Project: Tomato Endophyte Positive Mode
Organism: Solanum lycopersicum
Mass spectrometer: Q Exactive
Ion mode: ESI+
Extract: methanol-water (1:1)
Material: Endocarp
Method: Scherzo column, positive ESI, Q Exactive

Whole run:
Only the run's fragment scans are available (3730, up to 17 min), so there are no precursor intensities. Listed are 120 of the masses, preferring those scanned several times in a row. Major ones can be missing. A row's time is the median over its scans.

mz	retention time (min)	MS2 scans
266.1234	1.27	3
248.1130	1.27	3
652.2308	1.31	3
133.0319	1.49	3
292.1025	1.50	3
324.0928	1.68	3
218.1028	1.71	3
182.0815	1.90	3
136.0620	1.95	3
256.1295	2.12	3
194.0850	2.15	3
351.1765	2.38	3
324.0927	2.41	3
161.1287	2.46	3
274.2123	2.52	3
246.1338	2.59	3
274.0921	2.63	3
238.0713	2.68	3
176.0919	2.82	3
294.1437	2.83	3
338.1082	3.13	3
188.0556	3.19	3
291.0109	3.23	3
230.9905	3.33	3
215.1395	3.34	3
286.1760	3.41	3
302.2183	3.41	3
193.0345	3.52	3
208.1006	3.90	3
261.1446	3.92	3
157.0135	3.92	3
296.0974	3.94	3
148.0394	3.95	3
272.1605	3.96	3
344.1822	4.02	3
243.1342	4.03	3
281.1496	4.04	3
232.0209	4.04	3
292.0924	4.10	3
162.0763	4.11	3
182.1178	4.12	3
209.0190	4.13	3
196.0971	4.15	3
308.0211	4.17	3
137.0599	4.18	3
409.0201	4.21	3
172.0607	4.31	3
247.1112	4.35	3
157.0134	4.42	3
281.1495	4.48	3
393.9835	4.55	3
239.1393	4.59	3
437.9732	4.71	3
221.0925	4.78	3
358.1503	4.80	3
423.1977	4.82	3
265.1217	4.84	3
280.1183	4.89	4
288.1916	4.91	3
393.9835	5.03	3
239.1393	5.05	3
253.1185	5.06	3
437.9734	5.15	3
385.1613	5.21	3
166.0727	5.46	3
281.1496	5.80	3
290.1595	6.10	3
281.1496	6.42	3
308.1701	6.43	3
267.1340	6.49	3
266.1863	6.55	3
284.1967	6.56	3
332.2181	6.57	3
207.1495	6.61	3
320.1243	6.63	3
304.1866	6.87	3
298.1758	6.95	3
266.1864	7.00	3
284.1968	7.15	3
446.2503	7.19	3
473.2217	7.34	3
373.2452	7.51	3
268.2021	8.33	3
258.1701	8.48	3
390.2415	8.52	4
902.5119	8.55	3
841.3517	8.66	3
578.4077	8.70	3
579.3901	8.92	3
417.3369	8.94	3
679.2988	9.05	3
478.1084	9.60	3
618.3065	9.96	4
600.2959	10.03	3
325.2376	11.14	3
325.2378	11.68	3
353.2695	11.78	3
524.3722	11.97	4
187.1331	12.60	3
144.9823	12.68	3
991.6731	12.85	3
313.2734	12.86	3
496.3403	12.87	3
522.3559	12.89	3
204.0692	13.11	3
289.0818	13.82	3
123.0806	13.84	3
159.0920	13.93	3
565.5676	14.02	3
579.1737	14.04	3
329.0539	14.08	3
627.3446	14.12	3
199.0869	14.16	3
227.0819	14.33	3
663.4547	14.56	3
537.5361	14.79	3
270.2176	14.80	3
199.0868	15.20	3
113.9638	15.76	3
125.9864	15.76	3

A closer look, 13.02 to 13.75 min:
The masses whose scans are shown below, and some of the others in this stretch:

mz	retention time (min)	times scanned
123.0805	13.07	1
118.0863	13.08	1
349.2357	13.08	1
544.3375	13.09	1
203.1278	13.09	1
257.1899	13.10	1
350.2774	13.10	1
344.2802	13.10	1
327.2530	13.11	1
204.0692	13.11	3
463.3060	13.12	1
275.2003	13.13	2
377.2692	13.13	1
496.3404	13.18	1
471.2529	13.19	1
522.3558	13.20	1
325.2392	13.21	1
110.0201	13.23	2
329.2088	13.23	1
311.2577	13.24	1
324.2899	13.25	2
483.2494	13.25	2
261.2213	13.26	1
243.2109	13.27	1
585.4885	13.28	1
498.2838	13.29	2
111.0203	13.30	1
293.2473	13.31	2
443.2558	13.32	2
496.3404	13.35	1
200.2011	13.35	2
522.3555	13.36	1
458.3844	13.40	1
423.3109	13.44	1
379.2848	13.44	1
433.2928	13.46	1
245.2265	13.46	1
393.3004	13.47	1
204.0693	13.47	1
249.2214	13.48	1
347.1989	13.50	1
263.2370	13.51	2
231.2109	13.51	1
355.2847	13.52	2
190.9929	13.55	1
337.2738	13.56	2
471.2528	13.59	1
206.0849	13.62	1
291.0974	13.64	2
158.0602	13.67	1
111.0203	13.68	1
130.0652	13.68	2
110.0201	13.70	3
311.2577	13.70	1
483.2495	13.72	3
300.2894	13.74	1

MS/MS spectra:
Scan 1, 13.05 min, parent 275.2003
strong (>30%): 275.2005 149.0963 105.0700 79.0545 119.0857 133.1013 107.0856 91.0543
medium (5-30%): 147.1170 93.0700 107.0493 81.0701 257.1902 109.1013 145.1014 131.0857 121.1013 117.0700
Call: Ion formula C18H27O2+; adduct and structure open. Class: Fatty Acyls.

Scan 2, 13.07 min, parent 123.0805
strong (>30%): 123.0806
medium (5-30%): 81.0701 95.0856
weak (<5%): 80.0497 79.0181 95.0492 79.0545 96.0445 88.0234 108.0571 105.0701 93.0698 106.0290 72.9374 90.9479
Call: C8H11O+; most likely C8H10O as [M+H]+. No structure assigned.
Chance of each structure for C8H10O [M+H]+: 4-Ethylphenol, CCc1ccc(O)cc1 (0.06); 1-Phenylethanol, CC(O)c1ccccc1 (0.05); 2-Methylbenzyl alcohol, Cc1ccccc1CO (0.04); 2,6-Xylenol, Cc1cccc(C)c1O (0.03); not listed (0.82)

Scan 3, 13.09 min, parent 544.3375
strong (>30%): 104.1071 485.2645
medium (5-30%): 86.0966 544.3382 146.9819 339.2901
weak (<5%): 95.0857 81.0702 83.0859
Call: [M+Na]+ of LPC 18:1, C26H52NO7P; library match, given at the level the spectrum supports. Belongs to lysophosphatidylcholine.

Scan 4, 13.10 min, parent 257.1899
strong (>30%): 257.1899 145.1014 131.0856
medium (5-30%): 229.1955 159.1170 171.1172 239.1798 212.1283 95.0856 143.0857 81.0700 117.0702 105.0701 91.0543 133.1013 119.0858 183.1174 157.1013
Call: Ion formula C18H25O+; adduct and structure open.

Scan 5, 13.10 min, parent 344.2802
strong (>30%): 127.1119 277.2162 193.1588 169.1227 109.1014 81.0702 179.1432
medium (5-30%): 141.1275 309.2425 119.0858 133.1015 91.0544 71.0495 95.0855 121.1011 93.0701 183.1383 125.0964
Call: C19H38NO4+; most likely C19H34O4 as [M+NH4]+. No structure assigned.

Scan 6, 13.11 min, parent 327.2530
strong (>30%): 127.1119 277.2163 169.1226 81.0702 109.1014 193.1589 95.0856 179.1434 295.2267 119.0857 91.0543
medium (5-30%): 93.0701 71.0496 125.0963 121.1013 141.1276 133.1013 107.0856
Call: Appears at about the same time as scan 5, and together they fit one molecule, C19H34O4, as [M+NH4]+ there and [M+H]+ here. The ion is then C19H35O4+.

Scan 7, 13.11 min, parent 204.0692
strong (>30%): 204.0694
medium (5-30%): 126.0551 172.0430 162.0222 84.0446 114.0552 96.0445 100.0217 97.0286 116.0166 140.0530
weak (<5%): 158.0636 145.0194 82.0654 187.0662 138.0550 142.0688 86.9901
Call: Ion formula C8H14NO3S+; adduct and structure open.

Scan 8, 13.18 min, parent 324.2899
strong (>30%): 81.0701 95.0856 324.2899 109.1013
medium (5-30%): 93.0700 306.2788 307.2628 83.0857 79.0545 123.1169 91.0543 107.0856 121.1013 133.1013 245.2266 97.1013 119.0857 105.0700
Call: Mass differences fit NH3 to 307.2628, H2O to 306.2788. C20H38NO2+; most likely C20H37NO2 as [M+H]+. No structure assigned.

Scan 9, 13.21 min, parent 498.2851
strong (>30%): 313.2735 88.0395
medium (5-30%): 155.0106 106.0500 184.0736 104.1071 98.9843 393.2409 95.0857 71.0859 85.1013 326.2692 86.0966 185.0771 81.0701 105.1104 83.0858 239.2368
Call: Likely the lipid LPS 16:0 (C22H44NO9P, [M+H]+).

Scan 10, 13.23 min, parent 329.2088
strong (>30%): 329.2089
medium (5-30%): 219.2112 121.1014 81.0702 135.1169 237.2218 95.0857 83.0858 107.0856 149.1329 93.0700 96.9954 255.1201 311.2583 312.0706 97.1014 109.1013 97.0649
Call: Ion formula C19H30NaO3+; adduct and structure open. This ion alone may not settle the call.

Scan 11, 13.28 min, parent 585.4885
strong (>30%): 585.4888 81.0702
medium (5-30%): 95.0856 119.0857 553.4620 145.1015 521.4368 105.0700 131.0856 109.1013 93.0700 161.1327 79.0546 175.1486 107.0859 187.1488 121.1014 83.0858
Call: Ion formula C38H65O4+; adduct and structure open.

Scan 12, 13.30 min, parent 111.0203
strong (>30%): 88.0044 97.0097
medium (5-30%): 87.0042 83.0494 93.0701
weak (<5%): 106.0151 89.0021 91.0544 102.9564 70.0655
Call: Unknown.

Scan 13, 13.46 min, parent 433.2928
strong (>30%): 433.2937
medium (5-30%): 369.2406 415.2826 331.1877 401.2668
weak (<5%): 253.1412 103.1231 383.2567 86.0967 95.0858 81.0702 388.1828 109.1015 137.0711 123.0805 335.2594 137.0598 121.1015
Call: Mass differences fit H2O to 415.2826, CH4O to 401.2668. Low-mass fragments fit 109.1015 C8H13+, 103.1231 C5H15N2+, 95.0858 C7H11+, 86.0967 C5H12N+, 81.0702 C6H9+. Candidate ion formulas, none certain: C22H37N6O3+, score 0.74; C24H42NaO5+, score 0.18; C21H41N2O7+, score 0.08. The first would be C22H36N6O3 as [M+H]+.

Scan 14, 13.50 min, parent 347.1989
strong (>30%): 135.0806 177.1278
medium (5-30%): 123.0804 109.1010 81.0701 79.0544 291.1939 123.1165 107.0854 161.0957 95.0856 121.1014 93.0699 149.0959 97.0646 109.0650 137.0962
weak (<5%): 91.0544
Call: Low-mass fragments fit 135.0806 C9H11O+, 123.1165 C9H15+, 109.1010 C8H13+, 81.0701 C6H9+, 79.0544 C6H7+. Candidate ion formulas, none certain: C17H32O5P+, score 0.17.

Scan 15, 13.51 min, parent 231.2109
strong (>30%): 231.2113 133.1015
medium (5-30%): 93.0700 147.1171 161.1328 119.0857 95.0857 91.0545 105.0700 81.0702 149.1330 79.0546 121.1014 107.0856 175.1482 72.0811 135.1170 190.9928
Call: Mass differences fit C4H8 to 175.1482. Low-mass fragments fit 161.1328 C12H17+, 147.1171 C11H15+, 133.1015 C10H13+, 119.0857 C9H11+, 93.0700 C7H9+.

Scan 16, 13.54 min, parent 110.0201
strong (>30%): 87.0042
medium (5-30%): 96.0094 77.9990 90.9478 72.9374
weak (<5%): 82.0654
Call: Reads as inorganic or metal-containing ion.

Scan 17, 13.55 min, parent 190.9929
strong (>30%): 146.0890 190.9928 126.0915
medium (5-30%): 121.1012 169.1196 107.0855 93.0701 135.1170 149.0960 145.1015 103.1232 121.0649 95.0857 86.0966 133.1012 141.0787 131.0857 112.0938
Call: Unknown.

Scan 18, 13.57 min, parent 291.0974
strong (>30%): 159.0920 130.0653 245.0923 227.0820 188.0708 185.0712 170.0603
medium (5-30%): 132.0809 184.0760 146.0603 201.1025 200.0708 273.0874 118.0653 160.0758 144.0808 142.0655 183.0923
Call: Mass differences fit CH2O2 to 245.0923, CH2O2 + H2O to 227.0820. Tentatively Malonyltryptophan, O=C(O)CC(=O)NC(Cc1c[nH]c2ccccc12)C(=O)O (C14H14N2O5, [M+H]+). Class: Carboxylic acids and derivatives.
Chance of each structure for C14H14N2O5 [M+H]+: Malonyltryptophan, O=C(O)CC(=O)NC(Cc1c[nH]c2ccccc12)C(=O)O (0.52); not listed (0.48)

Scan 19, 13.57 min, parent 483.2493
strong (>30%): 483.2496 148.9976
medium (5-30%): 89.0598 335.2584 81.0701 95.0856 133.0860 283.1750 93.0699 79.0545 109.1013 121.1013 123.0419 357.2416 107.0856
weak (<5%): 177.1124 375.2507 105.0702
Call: Low-mass fragments fit 133.0860 C6H13O3+, 95.0856 C7H11+, 93.0699 C7H9+, 89.0598 C4H9O2+, 81.0701 C6H9+. Often a marker: 133.0860 (polyethylene glycol unit), 89.0598 (polyethylene glycol unit); isomers are possible. Candidate ion formulas, none certain: C23H41NaO7P+, score 0.67. The first would be C23H41O7P as [M+Na]+.

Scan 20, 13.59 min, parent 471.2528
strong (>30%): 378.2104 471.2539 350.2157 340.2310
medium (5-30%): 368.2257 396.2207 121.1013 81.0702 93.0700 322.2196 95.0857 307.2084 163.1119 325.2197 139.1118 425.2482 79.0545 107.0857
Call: Mass differences fit CH2O2 to 425.2482, C2H5NO2 to 396.2207. Tentative composition C23H39N2O6S+.

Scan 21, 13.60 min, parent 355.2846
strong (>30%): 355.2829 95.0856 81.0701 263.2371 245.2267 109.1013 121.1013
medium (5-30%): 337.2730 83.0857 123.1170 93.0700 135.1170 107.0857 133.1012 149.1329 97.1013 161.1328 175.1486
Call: C21H39O4+; most likely C21H38O4 as [M+H]+. No structure assigned.

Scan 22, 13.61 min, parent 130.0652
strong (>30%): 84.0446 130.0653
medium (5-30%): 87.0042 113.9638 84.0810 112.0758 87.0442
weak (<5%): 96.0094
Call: Ion formula C9H8N+; adduct and structure open. May be an in-source fragment. Much of the strong signal is not assigned to this ion.

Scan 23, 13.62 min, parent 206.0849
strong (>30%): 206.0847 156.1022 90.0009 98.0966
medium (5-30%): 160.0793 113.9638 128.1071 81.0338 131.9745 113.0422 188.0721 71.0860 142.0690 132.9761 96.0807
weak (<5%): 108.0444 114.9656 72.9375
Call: C8H16NO3S+; most likely C8H15NO3S as [M+H]+. No structure assigned.
Chance of each structure for C8H15NO3S [M+H]+: tizabrin, CC1C[S+]([O-])C(C)(C)C(C(=O)O)N1 (0.30); not listed (0.70)

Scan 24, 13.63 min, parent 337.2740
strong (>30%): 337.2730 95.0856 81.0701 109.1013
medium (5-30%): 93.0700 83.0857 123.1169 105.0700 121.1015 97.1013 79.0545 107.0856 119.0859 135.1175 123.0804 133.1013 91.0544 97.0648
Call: Elutes with scan 21, and together they fit one molecule, C21H38O4, as [M+H]+ there and [M+H-H2O]+ here. A weak lead: MG 18:2, C21H38O4, [M+H-H2O]+.

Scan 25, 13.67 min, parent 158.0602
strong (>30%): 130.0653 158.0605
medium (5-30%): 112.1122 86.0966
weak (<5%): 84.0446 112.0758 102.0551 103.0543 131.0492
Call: Ion formula C10H8NO+; adduct and structure open.

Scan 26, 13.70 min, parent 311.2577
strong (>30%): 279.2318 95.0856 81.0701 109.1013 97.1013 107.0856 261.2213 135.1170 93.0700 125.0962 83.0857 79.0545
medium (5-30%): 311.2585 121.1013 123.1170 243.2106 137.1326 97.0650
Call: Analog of FA 18:2;O; mass difference +14.0157, +CH2. (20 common, 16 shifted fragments) Ion C19H35O3+, neutral C19H34O3. Reads as one more CH2 (methylated form or homolog). The link is tentative.

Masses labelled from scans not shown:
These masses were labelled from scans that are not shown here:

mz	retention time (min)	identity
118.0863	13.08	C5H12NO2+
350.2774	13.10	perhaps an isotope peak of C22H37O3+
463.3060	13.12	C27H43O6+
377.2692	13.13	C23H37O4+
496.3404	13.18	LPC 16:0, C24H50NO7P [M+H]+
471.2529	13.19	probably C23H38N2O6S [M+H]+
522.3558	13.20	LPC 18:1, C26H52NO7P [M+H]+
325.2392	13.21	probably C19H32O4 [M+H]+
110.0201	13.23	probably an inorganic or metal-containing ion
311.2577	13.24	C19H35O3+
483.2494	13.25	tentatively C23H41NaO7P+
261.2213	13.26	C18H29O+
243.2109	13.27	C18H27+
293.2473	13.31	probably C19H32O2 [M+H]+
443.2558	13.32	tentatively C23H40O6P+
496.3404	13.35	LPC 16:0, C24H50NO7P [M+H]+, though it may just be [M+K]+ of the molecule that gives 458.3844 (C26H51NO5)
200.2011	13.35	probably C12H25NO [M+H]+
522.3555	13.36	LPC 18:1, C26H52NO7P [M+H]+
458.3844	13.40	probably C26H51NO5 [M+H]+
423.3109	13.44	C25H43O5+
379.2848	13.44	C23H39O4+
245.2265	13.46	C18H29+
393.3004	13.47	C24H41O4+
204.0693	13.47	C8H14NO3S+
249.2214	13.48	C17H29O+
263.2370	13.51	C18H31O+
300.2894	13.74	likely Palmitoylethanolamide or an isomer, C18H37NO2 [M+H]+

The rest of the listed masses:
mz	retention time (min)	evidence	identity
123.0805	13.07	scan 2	probably C8H10O [M+H]+
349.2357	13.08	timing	probably [M+Na]+ of the molecule that gives 327.2530 (C19H34O4)
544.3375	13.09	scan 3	putatively LPC 18:1, C26H52NO7P [M+Na]+
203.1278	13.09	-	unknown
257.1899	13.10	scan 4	C18H25O+
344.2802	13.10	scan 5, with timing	probably [M+NH4]+ of the molecule that gives 327.2530 (C19H34O4)
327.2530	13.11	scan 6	probably C19H34O4 [M+H]+
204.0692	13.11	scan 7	C8H14NO3S+
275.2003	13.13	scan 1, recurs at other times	C18H27O2+ (perhaps background, or a peak's tail)
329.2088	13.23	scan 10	probably C19H30NaO3+
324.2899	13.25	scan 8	probably C20H37NO2 [M+H]+
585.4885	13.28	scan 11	C38H65O4+
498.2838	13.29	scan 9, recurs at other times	likely LPS 16:0, C22H44NO9P [M+H]+ (perhaps background, or a peak's tail)
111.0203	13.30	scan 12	unknown
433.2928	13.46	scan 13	unknown
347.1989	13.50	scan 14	unknown
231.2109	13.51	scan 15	unknown
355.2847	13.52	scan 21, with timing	probably [M+H]+ of the molecule that gives 337.2738 (tentatively MG 18:2)
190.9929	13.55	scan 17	unknown
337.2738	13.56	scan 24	tentatively MG 18:2, C21H38O4 [M+H-H2O]+
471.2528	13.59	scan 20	tentatively C23H39N2O6S+
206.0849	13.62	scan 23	probably C8H15NO3S [M+H]+
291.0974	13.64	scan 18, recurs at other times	tentatively Malonyltryptophan, C14H14N2O5 [M+H]+ (perhaps background, or a peak's tail)
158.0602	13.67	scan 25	C10H8NO+
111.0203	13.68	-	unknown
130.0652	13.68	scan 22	probably C9H8N+ (the spectrum may be mixed)
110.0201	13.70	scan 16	probably an inorganic or metal-containing ion
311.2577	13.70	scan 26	C19H35O3+
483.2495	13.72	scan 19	unknown

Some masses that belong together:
- At 13.11 min, 3 masses probably come from one molecule, C19H34O4: 327.2530 [M+H]+, 349.2357 [M+Na]+ and 344.2802 [M+NH4]+.
- At 13.56 min, 2 masses probably come from one molecule, tentatively MG 18:2 (C21H38O4): 337.2738 [M+H-H2O]+ and 355.2847 [M+H]+.